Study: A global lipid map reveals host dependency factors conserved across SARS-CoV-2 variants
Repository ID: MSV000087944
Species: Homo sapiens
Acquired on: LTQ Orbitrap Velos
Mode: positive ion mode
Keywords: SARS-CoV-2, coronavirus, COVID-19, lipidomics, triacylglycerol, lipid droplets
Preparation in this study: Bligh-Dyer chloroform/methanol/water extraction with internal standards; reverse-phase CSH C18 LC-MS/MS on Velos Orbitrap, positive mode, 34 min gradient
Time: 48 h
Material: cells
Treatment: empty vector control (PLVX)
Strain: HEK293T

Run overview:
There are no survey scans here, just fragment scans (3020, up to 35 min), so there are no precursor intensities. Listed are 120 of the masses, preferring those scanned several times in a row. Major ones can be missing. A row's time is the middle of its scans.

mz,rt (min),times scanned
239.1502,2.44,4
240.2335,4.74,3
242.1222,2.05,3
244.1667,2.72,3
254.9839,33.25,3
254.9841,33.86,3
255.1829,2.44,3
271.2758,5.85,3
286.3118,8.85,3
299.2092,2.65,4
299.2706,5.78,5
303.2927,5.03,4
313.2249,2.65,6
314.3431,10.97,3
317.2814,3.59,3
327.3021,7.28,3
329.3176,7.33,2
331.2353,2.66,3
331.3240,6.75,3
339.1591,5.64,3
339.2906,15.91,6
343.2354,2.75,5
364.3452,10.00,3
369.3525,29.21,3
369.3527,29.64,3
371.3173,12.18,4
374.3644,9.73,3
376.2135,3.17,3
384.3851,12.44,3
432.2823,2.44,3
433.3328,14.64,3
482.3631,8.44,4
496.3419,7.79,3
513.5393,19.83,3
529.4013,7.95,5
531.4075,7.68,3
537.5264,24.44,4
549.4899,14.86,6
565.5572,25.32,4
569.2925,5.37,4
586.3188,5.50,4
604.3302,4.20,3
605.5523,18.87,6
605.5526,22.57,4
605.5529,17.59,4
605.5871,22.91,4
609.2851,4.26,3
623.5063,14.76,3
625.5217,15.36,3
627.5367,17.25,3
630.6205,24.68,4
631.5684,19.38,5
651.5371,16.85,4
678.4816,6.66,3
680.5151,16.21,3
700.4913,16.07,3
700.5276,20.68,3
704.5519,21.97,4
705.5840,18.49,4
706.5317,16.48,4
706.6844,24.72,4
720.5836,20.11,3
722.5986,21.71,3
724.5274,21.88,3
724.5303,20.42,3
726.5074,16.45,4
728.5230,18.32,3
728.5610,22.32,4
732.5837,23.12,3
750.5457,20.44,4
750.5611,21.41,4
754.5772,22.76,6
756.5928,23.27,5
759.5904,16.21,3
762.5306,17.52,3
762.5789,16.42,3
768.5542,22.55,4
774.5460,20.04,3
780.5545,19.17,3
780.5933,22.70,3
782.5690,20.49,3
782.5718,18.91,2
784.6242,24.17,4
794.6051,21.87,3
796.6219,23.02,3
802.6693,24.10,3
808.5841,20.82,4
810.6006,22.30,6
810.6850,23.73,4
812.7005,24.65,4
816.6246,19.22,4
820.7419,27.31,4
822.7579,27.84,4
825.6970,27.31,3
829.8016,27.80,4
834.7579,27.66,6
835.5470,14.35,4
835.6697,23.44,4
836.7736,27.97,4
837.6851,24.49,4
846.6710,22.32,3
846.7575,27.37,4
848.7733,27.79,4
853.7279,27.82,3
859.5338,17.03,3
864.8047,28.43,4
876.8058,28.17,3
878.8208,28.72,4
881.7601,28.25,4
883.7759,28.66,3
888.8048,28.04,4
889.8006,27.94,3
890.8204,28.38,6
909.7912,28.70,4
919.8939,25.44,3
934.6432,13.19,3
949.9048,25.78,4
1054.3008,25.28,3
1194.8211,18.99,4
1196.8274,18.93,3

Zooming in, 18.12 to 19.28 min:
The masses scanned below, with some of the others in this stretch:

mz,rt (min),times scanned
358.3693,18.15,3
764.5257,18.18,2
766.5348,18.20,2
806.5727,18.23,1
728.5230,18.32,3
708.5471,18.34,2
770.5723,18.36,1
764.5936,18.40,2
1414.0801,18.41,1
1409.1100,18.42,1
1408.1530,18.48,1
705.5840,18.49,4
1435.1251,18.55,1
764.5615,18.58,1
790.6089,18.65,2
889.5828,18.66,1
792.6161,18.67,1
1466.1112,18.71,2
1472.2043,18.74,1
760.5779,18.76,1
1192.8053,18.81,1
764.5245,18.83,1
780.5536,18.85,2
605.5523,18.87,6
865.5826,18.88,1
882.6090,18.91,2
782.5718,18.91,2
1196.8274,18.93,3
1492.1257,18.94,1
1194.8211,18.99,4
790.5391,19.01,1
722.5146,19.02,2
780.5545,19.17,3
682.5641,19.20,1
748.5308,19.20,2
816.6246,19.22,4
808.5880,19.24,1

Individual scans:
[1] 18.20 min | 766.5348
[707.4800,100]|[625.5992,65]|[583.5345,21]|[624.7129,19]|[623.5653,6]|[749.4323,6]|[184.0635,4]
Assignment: Composition C41H78NNaO8P+; not identified further. This scan alone may not settle the call.

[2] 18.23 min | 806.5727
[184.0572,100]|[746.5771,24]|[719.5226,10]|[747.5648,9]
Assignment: Best ion formula, uncertain: C46H81NO8P+. This scan alone may not settle the call.

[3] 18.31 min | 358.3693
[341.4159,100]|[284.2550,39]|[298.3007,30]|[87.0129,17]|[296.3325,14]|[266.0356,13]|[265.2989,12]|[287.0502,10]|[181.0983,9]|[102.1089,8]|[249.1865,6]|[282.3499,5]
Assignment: Composition C22H48NO2+; not identified further.

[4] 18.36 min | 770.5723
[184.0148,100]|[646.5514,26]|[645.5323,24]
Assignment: Best ion formula, uncertain: C43H81NO8P+. This scan alone may not settle the call. (p = 0.84)

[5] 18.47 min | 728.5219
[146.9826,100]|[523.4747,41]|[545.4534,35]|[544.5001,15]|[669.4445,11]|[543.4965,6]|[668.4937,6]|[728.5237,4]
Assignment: C38H76NNaO8P+; most likely C38H76NO8P as [M+Na]+. No structure assigned. (p = 0.89). Likely class: Glycerophospholipids.
Peak formulas, by exact mass: 146.9826 C2H5NaO4P+; 523.4747 C33H63O4+; 728.5237 C38H76NNaO8P+ (precursor)

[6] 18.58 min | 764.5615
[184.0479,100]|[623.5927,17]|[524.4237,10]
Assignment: Best ion formula, uncertain: C44H79NO7P+.

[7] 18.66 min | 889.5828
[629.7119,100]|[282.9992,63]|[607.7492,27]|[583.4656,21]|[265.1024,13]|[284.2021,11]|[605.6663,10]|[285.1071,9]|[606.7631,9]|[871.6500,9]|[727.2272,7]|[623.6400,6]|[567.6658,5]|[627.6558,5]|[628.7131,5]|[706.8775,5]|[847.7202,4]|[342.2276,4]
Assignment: Best ion formula, uncertain: C47H86O13P+. This scan alone may not settle the call. Much of the strong signal is not assigned to this ion.

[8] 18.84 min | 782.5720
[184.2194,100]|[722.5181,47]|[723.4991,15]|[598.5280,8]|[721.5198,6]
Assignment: Best ion formula, uncertain: C44H81NO8P+. (p = 0.51).
Peak formulas, by exact mass: 721.5198 C42H74O7P+; 722.5181 C41H73NO7P+; 723.4991 C41H72O8P+

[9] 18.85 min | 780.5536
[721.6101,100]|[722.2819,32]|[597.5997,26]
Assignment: Composition C42H80NNaO8P+; not identified further. This scan alone may not settle the call. Much of the strong signal is not assigned to this ion.

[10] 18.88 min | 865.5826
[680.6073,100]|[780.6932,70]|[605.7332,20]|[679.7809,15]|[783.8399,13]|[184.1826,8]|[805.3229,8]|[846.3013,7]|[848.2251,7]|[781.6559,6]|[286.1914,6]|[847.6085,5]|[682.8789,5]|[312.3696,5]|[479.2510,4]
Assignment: Best ion formula, uncertain: C45H86O13P+. This ion alone may not settle the call. Much of the strong signal is not assigned to this ion.

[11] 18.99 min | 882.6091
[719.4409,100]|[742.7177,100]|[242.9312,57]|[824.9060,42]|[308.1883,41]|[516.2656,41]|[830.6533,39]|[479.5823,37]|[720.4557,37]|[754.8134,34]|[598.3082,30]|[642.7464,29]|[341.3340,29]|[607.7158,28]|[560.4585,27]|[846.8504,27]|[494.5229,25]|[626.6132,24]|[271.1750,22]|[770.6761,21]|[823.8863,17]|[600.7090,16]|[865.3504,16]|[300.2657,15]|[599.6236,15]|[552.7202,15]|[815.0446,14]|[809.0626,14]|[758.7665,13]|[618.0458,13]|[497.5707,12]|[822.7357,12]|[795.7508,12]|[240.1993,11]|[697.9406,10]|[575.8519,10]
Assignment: Best ion formula, uncertain: C45H89NO13P+. This ion alone may not settle the call. Much of the strong signal is not assigned to this ion.

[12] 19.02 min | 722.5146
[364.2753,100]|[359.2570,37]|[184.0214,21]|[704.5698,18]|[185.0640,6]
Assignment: Best ion formula, uncertain: C41H73NO7P+. This scan alone may not settle the call. (p = 0.81)

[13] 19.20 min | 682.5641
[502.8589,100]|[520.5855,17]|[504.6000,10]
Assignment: Composition C40H76NO7+; not identified further. This scan alone may not settle the call. Much of the strong signal is not assigned to this ion.

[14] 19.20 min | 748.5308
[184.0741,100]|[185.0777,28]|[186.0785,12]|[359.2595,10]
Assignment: Composition C43H75NO7P+; not identified further. (p = 0.96).
Peak formulas, by exact mass: 184.0741 C5H15NO4P+; 359.2595 C23H35O3+

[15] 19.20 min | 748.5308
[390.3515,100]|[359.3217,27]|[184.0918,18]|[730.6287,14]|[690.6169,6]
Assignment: Composition C43H75NO7P+; not identified further. This scan alone may not settle the call. (p = 0.95)

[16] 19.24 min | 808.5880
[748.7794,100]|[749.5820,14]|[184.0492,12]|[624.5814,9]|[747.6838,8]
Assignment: Best ion formula, uncertain: C46H83NO8P+. Much of the strong signal is not assigned to this ion.

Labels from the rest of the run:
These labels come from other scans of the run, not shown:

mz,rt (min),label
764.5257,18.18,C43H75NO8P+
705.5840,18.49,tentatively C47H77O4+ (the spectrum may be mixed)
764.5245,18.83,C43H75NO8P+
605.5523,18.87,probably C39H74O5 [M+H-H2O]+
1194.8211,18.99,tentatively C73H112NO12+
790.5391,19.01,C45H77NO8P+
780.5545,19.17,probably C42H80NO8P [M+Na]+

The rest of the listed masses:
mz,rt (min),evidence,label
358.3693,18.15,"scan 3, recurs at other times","probably C22H48NO2+ (perhaps background, or a peak's tail)"
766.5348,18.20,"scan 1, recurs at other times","probably C41H78NNaO8P+ (perhaps background, or a peak's tail)"
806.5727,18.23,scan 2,tentatively C46H81NO8P+
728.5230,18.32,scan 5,probably C38H76NO8P [M+Na]+
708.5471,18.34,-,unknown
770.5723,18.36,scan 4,tentatively C43H81NO8P+
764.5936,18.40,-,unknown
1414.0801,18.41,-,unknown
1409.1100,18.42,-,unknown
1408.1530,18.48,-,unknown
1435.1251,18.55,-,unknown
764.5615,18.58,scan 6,tentatively C44H79NO7P+
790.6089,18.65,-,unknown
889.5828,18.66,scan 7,tentatively C47H86O13P+ (the spectrum may be mixed)
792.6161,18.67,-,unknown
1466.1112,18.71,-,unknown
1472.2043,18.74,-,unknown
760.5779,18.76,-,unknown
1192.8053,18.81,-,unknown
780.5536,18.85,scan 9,probably C42H80NNaO8P+ (the spectrum may be mixed)
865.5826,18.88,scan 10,tentatively C45H86O13P+ (the spectrum may be mixed)
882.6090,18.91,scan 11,tentatively C45H89NO13P+ (the spectrum may be mixed)
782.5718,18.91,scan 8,tentatively C44H81NO8P+
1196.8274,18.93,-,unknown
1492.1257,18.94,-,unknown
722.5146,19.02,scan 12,tentatively C41H73NO7P+
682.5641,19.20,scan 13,probably C40H76NO7+ (the spectrum may be mixed)
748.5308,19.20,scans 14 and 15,C43H75NO7P+
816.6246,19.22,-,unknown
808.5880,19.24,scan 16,tentatively C46H83NO8P+ (the spectrum may be mixed)